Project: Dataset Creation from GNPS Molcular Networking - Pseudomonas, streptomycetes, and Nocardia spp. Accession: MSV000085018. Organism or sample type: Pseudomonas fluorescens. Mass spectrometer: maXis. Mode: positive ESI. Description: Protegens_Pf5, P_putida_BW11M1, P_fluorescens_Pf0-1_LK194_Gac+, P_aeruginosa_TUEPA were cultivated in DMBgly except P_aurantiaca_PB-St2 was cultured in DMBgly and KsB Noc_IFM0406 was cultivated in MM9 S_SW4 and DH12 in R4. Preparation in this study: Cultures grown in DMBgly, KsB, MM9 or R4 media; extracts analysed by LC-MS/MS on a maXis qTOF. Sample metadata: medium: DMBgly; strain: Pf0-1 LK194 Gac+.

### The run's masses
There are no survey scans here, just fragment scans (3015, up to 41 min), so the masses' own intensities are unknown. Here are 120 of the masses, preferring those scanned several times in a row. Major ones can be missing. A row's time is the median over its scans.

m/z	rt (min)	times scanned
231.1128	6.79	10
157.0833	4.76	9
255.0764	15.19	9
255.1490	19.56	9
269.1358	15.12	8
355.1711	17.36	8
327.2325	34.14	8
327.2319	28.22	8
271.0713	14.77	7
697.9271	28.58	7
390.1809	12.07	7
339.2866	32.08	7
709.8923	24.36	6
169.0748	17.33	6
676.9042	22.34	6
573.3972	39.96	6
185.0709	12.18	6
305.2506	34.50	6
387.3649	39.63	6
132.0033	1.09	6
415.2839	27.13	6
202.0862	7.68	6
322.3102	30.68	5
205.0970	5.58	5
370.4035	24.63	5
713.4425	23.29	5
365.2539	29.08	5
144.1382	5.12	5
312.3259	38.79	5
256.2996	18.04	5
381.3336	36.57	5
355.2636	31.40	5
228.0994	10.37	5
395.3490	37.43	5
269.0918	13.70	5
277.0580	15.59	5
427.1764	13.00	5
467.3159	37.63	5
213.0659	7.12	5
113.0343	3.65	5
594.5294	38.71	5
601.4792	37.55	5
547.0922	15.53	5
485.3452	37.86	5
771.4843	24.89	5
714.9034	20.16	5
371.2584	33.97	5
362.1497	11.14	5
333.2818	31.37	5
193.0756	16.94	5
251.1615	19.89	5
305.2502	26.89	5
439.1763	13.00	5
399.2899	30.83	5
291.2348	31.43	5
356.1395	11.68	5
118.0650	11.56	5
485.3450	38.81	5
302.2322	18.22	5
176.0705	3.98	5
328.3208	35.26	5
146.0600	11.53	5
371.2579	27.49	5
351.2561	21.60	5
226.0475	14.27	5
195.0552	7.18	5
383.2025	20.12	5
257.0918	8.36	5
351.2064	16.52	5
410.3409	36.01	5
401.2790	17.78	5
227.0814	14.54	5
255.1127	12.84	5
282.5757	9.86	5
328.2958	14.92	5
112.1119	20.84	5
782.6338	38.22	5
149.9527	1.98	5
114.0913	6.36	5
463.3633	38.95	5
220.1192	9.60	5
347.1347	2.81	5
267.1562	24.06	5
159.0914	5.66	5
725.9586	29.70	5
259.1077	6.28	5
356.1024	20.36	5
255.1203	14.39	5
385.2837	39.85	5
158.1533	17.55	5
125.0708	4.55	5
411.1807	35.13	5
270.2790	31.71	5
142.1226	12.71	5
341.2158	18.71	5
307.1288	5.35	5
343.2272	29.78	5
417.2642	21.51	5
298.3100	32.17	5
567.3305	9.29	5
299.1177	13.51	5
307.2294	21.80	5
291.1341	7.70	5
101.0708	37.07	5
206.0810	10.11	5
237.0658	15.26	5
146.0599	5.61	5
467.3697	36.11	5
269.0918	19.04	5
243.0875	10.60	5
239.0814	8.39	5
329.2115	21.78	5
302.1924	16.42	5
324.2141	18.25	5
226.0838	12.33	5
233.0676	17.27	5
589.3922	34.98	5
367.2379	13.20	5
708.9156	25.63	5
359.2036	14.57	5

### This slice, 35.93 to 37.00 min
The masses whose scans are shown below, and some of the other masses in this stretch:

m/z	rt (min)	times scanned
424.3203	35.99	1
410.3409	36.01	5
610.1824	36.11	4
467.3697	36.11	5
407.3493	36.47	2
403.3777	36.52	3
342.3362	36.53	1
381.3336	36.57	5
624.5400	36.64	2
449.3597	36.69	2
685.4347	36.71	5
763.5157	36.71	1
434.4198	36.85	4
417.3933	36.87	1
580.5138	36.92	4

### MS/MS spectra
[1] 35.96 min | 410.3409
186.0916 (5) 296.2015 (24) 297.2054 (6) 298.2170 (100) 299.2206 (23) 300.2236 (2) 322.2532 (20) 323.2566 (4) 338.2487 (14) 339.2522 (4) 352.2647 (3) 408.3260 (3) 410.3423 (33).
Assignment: Ion formula probably C28H44NO+. Estimated probability 0.68.
Assigned peaks: 186.0916 C12H12NO+; 296.2015 C20H26NO+; 298.2170 C20H28NO+; 322.2532 C23H32N+; 338.2487 C23H32NO+; 410.3423 C28H44NO+ (precursor)

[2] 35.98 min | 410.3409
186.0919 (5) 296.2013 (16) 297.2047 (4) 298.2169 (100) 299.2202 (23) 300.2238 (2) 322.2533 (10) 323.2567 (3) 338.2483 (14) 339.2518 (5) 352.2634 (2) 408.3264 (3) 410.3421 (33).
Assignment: Ion formula probably C28H44NO+. Estimated probability 0.68.
Assigned peaks: 186.0919 C12H12NO+; 296.2013 C20H26NO+; 298.2169 C20H28NO+; 322.2533 C23H32N+; 338.2483 C23H32NO+; 410.3421 C28H44NO+ (precursor)

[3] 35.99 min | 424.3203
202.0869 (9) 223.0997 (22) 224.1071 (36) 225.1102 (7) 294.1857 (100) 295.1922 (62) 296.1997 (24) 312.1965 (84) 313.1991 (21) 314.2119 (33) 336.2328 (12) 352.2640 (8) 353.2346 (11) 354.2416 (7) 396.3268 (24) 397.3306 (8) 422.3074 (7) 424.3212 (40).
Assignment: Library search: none. Formula candidates: C28H42NO2+ 0.75. Assuming C28H42NO2+: fragment formulas: 396.3268 C27H42NO+, 354.2416 C23H32NO2+, 352.2640 C24H34NO+, 336.2328 C23H30NO+, 314.2119 C20H28NO2+, 312.1965 C20H26NO2+, 294.1857 C20H24NO+, 224.1071 C15H14NO+, 202.0869 C12H12NO2+. Mass differences fit CO to 396.3268.

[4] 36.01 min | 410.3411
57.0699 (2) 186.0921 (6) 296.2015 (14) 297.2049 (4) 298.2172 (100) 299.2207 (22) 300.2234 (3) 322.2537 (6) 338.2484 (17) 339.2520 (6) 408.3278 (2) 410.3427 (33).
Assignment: Ion formula probably C28H44NO+. Estimated probability 0.68.
Assigned peaks: 186.0921 C12H12NO+; 296.2015 C20H26NO+; 298.2172 C20H28NO+; 322.2537 C23H32N+; 338.2484 C23H32NO+; 410.3427 C28H44NO+ (precursor)

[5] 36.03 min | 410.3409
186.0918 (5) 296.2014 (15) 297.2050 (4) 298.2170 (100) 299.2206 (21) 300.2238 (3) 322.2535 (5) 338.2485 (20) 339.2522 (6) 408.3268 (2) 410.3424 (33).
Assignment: Ion formula probably C28H44NO+. Estimated probability 0.68.
Assigned peaks: 186.0918 C12H12NO+; 296.2014 C20H26NO+; 298.2170 C20H28NO+; 322.2535 C23H32N+; 338.2485 C23H32NO+; 410.3424 C28H44NO+ (precursor)

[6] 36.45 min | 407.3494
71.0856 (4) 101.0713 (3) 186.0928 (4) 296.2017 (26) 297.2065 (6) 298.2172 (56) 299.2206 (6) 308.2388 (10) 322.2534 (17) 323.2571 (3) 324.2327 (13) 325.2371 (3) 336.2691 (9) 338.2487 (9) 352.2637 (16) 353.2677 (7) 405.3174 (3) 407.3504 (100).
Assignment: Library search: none. Formula: undetermined. Fragments with one fitting formula: 101.0713 C4H9N2O+, 71.0856 C5H11+.

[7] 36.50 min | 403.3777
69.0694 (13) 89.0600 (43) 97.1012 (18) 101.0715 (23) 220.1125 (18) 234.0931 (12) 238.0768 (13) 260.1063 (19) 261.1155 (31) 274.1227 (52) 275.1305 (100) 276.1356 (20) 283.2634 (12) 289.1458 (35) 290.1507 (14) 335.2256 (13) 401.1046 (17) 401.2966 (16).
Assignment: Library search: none. Formula: undetermined. Fragments with one fitting formula: 101.0715 C4H9N2O+, 97.1012 C7H13+, 89.0600 C4H9O2+, 69.0694 C5H9+. Often a marker: 89.0600 (polyethylene glycol unit); isomers are possible.

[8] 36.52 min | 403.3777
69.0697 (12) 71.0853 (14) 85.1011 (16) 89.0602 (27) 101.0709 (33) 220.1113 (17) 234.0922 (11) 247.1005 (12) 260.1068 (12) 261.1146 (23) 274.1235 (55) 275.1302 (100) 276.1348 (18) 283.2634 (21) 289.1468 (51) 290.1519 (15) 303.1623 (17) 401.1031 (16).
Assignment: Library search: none. Formula: undetermined. Fragments with one fitting formula: 101.0709 C4H9N2O+, 89.0602 C4H9O2+, 85.1011 C6H13+, 71.0853 C5H11+, 69.0697 C5H9+. Often a marker: 89.0602 (polyethylene glycol unit); isomers are possible.

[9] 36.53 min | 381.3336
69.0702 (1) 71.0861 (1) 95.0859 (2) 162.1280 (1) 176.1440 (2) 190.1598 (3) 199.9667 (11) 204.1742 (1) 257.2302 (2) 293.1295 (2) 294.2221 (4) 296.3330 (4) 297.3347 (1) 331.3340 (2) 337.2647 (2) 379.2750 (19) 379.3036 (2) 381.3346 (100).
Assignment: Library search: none. Formula: undetermined. Fragments with one fitting formula: 162.1280 C11H16N+, 95.0859 C7H11+, 71.0861 C5H11+, 69.0702 C5H9+.

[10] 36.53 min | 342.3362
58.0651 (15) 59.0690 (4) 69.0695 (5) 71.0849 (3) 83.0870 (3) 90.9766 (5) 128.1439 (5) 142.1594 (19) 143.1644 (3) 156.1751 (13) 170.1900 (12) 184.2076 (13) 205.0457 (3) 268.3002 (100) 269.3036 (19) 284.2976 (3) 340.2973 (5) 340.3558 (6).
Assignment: C21H44NO2+; most likely C21H43NO2 as [M+H]+. No structure assigned. Estimated probability 0.80.
Assigned peaks: 58.0651 C3H8N+; 69.0695 C5H9+; 128.1439 C8H18N+; 142.1594 C9H20N+; 156.1751 C10H22N+; 170.1900 C11H24N+; 268.3002 C18H38N+

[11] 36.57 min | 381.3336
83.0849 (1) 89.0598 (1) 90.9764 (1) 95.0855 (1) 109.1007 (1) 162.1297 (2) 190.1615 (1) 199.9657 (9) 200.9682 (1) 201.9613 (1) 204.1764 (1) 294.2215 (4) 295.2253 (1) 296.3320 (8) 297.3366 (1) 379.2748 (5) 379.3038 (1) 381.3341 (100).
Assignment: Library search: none. Formula: undetermined. Fragments with one fitting formula: 109.1007 C8H13+, 95.0855 C7H11+, 89.0598 C4H9O2+, 83.0849 C6H11+.

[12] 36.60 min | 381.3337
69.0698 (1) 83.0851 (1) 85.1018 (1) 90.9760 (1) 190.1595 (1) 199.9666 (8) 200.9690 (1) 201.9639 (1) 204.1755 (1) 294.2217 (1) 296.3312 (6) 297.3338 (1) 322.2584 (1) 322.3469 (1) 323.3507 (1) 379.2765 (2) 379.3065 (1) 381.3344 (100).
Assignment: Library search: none. Formula: undetermined. Fragments with one fitting formula: 85.1018 C6H13+, 83.0851 C6H11+, 69.0698 C5H9+.

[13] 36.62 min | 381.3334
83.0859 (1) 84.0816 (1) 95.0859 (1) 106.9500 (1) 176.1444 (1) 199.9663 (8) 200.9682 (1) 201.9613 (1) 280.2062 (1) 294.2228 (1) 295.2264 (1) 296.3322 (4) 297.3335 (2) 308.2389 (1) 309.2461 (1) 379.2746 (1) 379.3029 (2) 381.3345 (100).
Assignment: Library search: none. Formula: undetermined. Fragments with one fitting formula: 95.0859 C7H11+, 84.0816 C5H10N+, 83.0859 C6H11+.

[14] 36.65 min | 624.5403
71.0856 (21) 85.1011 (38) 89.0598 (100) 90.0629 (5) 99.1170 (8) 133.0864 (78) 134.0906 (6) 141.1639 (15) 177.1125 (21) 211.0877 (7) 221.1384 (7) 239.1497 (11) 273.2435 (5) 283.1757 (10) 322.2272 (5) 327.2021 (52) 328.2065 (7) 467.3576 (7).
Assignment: Ion formula probably C34H74NO8+. Estimated probability 0.68. Likely class: Organooxygen compounds.
Assigned peaks: 71.0856 C5H11+; 85.1011 C6H13+; 99.1170 C7H15+; 141.1639 C10H21+; 239.1497 C10H23O6+; 273.2435 C16H33O3+; 283.1757 C12H27O7+; 327.2021 C14H31O8+; 467.3576 C24H51O8+
Possible structures for C34H70O8 [M+NH4]+ (probability): 30% CCCCCCCCCCOCCOCCOCCOCCOCCOCCOCCOCCCCCCCCCC; 6% CC(C)CCCC(C)CCCC(C)CCCC(C)CCOCCOCCOCCOCCOCCOCCOCCO; 6% CCCCCCCCCCCCCCCCCCCCOCCOCCOCCOCCOCCOCCOCCO (in silico); 58% none of these

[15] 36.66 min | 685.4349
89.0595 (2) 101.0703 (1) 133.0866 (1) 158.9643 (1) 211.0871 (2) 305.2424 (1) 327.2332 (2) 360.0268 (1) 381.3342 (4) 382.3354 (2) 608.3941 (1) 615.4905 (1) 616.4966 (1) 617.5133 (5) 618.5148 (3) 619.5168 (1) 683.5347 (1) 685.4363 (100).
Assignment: Ion formula probably C42H63NaO4P+. Another ion of the same compound would help confirm this.

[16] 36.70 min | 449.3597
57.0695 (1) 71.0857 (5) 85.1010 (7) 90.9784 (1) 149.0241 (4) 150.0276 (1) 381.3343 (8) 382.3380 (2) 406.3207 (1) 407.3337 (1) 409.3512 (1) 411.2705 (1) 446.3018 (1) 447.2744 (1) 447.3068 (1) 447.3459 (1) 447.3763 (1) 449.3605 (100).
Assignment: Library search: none. Formula: undetermined. Fragments with one fitting formula: 85.1010 C6H13+, 71.0857 C5H11+, 57.0695 C4H9+.

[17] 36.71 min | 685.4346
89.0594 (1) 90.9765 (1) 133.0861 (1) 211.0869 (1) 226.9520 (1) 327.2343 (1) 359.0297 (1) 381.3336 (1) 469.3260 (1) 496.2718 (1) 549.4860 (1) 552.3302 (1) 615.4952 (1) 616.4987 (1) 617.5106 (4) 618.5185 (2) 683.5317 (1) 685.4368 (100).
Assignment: Ion formula probably C42H63NaO4P+. Another ion of the same compound would help confirm this.

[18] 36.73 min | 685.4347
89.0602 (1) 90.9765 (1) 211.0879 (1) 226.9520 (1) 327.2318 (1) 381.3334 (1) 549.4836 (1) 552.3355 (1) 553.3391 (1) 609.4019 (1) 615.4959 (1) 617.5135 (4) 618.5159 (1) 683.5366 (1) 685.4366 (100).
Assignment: Ion formula probably C42H63NaO4P+. Another ion of the same compound would help confirm this.

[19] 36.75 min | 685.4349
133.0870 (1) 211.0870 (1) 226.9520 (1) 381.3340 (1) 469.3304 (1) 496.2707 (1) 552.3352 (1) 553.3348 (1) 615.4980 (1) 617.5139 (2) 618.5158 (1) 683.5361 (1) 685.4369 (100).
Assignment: Ion formula probably C42H63NaO4P+. Another ion of the same compound would help confirm this.

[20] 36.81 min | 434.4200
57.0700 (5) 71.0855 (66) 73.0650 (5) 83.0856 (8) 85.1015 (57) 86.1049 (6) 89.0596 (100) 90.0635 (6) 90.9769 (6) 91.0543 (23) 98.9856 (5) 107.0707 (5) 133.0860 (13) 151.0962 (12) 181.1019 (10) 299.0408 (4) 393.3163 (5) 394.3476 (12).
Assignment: Tentatively 2-[2-(2-nonadecoxyethoxy)ethoxy]ethanol, CCCCCCCCCCCCCCCCCCCOCCOCCOCCO or a related isomer (C25H52O4, [M+NH4]+). Estimated probability 0.51.
Assigned peaks: 57.0700 C4H9+; 71.0855 C5H11+; 73.0650 C4H9O+; 83.0856 C6H11+; 85.1015 C6H13+; 91.0543 C7H7+; 107.0707 C4H11O3+; 151.0962 C6H15O4+
Possible structures for C25H52O4 [M+NH4]+ (probability): 20% 2-[2-(2-nonadecoxyethoxy)ethoxy]ethanol, CCCCCCCCCCCCCCCCCCCOCCOCCOCCO; 80% none of these

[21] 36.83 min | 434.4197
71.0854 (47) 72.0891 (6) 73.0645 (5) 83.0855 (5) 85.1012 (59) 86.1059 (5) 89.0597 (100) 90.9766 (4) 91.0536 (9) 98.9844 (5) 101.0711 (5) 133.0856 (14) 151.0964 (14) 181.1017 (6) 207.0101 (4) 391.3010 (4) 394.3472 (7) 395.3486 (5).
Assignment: Tentatively 2-[2-(2-nonadecoxyethoxy)ethoxy]ethanol, CCCCCCCCCCCCCCCCCCCOCCOCCOCCO or a related isomer (C25H52O4, [M+NH4]+). Estimated probability 0.51.
Assigned peaks: 71.0854 C5H11+; 73.0645 C4H9O+; 83.0855 C6H11+; 85.1012 C6H13+; 91.0536 C7H7+; 151.0964 C6H15O4+
Possible structures for C25H52O4 [M+NH4]+ (probability): 20% 2-[2-(2-nonadecoxyethoxy)ethoxy]ethanol, CCCCCCCCCCCCCCCCCCCOCCOCCOCCO; 80% none of these

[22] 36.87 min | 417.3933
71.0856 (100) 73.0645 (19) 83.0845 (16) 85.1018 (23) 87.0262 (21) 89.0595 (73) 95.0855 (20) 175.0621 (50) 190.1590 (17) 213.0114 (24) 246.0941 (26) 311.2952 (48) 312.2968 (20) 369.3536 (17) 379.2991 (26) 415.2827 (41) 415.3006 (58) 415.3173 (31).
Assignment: Ion formula probably C25H53O4+.

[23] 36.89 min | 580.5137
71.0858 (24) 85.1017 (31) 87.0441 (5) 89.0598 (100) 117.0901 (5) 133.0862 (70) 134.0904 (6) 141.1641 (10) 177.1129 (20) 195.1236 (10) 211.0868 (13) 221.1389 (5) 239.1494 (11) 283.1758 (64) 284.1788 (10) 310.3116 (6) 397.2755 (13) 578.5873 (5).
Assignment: C32H70NO7+; most likely C32H66O7 as [M+NH4]+. No structure assigned. Estimated probability 0.81.
Assigned peaks: 71.0858 C5H11+; 85.1017 C6H13+; 87.0441 C4H7O2+; 141.1641 C10H21+; 195.1236 C8H19O5+; 239.1494 C10H23O6+; 283.1758 C12H27O7+; 310.3116 C20H40NO+
Possible structures for C32H66O7 [M+NH4]+ (probability): 20% CCCCCCCCCCOCCOCCOCCOCCOCCOCCOCCCCCCCCCC; 3% CCCCCCCCCCCCCCCCCCCCOCCOCCOCCOCCOCCOCCO (in silico); 77% none of these

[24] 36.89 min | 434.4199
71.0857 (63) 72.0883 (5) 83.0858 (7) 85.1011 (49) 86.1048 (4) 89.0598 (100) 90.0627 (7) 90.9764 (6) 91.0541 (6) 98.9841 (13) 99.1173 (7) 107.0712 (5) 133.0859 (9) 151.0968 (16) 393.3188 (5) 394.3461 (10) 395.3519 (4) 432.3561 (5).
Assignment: Tentatively 2-[2-(2-nonadecoxyethoxy)ethoxy]ethanol, CCCCCCCCCCCCCCCCCCCOCCOCCOCCO or a related isomer (C25H52O4, [M+NH4]+). Estimated probability 0.51.
Assigned peaks: 71.0857 C5H11+; 83.0858 C6H11+; 85.1011 C6H13+; 91.0541 C7H7+; 99.1173 C7H15+; 107.0712 C4H11O3+; 151.0968 C6H15O4+
Possible structures for C25H52O4 [M+NH4]+ (probability): 20% 2-[2-(2-nonadecoxyethoxy)ethoxy]ethanol, CCCCCCCCCCCCCCCCCCCOCCOCCOCCO; 80% none of these

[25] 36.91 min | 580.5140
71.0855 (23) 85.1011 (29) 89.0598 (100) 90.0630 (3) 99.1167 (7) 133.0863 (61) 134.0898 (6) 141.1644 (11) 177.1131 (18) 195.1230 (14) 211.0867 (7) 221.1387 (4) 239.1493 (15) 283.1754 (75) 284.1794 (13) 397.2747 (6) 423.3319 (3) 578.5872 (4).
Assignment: C32H70NO7+; most likely C32H66O7 as [M+NH4]+. No structure assigned. Estimated probability 0.80. Likely class: Organooxygen compounds.
Assigned peaks: 71.0855 C5H11+; 85.1011 C6H13+; 99.1167 C7H15+; 141.1644 C10H21+; 195.1230 C8H19O5+; 239.1493 C10H23O6+; 283.1754 C12H27O7+
Possible structures for C32H66O7 [M+NH4]+ (probability): 10% CCCCCCCCCCOCCOCCOCCOCCOCCOCCOCCCCCCCCCC; 10% CCCCCCCCCCCCCCCCCCCCOCCOCCOCCOCCOCCOCCO (in silico); 80% none of these

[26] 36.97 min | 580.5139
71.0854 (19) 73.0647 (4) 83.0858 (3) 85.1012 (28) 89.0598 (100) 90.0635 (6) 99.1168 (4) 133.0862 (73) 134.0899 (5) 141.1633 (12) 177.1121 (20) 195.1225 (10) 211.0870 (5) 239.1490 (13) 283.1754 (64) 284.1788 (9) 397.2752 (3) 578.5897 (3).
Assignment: C32H70NO7+; most likely C32H66O7 as [M+NH4]+. No structure assigned. Estimated probability 0.81. Likely class: Organooxygen compounds.
Assigned peaks: 71.0854 C5H11+; 85.1012 C6H13+; 99.1168 C7H15+; 141.1633 C10H21+; 195.1225 C8H19O5+; 239.1490 C10H23O6+; 283.1754 C12H27O7+
Possible structures for C32H66O7 [M+NH4]+ (probability): 10% CCCCCCCCCCOCCOCCOCCOCCOCCOCCOCCCCCCCCCC; 10% CCCCCCCCCCCCCCCCCCCCOCCOCCOCCOCCOCCOCCO (in silico); 80% none of these

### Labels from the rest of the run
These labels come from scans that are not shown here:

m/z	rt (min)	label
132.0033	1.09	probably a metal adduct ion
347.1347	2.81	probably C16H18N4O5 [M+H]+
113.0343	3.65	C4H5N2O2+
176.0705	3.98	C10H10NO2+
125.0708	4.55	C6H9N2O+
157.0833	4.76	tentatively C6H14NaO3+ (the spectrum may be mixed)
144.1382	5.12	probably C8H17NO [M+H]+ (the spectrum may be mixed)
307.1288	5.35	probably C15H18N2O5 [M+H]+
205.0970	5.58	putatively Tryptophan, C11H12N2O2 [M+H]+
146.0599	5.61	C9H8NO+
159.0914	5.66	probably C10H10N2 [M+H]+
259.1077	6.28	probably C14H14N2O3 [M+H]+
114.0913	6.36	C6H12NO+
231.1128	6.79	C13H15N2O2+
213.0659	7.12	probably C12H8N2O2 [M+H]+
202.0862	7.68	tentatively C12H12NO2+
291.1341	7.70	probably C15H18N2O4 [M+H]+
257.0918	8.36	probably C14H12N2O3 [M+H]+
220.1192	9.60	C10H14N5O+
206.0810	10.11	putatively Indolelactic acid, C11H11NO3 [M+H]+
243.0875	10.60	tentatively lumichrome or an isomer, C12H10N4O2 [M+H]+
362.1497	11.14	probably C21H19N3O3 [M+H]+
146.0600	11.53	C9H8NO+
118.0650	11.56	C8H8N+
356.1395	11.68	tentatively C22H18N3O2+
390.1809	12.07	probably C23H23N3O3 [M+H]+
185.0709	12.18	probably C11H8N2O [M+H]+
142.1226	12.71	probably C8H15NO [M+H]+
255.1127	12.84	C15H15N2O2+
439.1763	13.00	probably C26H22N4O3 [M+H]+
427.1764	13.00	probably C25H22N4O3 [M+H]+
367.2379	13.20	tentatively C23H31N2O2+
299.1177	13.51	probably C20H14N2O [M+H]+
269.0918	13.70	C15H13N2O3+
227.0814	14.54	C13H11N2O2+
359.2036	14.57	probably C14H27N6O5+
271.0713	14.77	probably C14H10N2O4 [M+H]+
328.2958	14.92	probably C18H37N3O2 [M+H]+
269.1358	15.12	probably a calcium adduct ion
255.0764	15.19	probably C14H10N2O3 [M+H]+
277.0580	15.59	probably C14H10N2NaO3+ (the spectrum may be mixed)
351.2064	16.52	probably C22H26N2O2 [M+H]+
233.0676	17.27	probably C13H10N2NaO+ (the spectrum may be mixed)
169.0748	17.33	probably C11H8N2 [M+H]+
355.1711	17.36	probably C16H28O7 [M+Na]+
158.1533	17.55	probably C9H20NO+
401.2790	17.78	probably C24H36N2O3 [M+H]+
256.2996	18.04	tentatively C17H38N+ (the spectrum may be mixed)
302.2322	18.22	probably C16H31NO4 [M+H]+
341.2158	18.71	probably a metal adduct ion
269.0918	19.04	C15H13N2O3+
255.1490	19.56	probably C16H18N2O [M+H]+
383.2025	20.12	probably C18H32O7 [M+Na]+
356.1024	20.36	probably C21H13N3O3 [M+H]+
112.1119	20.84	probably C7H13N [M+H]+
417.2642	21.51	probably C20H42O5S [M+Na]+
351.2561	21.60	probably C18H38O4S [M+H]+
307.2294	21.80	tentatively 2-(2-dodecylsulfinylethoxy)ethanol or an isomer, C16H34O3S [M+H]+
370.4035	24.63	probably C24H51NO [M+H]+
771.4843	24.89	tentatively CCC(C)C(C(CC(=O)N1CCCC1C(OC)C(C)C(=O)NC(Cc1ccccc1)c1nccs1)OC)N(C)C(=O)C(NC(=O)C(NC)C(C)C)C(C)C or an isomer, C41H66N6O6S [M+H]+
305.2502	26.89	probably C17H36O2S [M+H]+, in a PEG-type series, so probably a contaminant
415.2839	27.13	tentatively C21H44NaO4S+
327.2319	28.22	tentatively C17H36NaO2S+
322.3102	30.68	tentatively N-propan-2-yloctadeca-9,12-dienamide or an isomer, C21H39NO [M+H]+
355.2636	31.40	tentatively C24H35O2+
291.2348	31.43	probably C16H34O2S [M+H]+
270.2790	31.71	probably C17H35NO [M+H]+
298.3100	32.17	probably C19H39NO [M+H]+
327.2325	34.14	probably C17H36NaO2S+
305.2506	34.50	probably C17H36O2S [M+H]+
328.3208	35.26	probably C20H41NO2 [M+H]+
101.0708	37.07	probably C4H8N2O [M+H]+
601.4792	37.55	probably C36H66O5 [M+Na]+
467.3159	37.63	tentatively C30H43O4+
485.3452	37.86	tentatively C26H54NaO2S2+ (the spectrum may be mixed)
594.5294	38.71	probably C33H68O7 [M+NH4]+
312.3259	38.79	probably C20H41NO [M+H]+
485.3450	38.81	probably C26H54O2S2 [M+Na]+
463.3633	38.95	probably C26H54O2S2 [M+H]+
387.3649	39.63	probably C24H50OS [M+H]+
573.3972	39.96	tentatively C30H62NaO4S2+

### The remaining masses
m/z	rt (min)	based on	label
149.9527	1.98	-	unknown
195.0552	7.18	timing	probably [M+H-H2O]+ of the molecule that gives 213.0659 (C12H8N2O2)
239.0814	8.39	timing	probably [M+H-H2O]+ of the molecule that gives 257.0918 (C14H12N2O3)
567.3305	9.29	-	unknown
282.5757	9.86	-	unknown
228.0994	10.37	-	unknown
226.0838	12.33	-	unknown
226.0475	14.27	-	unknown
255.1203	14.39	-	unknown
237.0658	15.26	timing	probably [M+H-H2O]+ of the molecule that gives 255.0764 (C14H10N2O3)
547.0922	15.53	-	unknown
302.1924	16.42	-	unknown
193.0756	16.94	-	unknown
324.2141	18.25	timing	probably [M+Na]+ of the molecule that gives 302.2322 (C16H31NO4)
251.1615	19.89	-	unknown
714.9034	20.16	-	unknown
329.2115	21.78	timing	probably [M+Na]+ of the molecule that gives 307.2294 (tentatively 2-(2-dodecylsulfinylethoxy)ethanol or an isomer)
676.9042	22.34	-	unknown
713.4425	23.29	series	likely a PEG-type polymer or detergent, one of a series with steps of C2H4O
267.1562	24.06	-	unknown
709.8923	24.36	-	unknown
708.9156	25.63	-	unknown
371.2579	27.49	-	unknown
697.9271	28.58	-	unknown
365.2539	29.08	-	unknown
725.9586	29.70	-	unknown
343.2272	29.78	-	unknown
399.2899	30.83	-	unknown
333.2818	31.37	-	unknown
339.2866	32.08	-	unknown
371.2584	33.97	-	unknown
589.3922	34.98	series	likely a PEG-type polymer or detergent, one of a series with steps of C2H4O
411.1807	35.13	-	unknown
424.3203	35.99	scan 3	unknown
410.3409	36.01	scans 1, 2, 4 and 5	tentatively C28H44NO+
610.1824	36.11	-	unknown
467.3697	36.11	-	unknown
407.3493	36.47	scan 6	unknown
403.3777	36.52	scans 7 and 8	unknown
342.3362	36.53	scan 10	probably C21H43NO2 [M+H]+
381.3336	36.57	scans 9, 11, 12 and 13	unknown
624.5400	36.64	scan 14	tentatively C34H74NO8+, in a PEG-type series, so probably a contaminant
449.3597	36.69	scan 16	unknown
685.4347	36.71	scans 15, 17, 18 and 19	tentatively C42H63NaO4P+
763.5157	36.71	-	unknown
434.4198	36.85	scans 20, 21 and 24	tentatively 2-[2-(2-nonadecoxyethoxy)ethoxy]ethanol or an isomer, C25H52O4 [M+NH4]+, usually a lab contaminant
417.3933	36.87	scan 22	tentatively C25H53O4+
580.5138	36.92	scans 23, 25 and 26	probably C32H66O7 [M+NH4]+, in a PEG-type series, so probably a contaminant
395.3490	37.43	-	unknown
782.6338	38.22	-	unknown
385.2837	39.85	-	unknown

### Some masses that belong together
- At 7.12 min, 2 masses probably come from one molecule, C12H8N2O2: 213.0659 [M+H]+ and 195.0552 [M+H-H2O]+.
- At 8.36 min, 2 masses probably come from one molecule, C14H12N2O3: 257.0918 [M+H]+ and 239.0814 [M+H-H2O]+.
- At 15.19 min, 2 masses probably come from one molecule, C14H10N2O3: 255.0764 [M+H]+ and 237.0658 [M+H-H2O]+.
- At 18.22 min, 2 masses probably come from one molecule, C16H31NO4: 302.2322 [M+H]+ and 324.2141 [M+Na]+.
- At 21.80 min, 2 masses probably come from one molecule, tentatively 2-(2-dodecylsulfinylethoxy)ethanol or an isomer (C16H34O3S): 307.2294 [M+H]+ and 329.2115 [M+Na]+.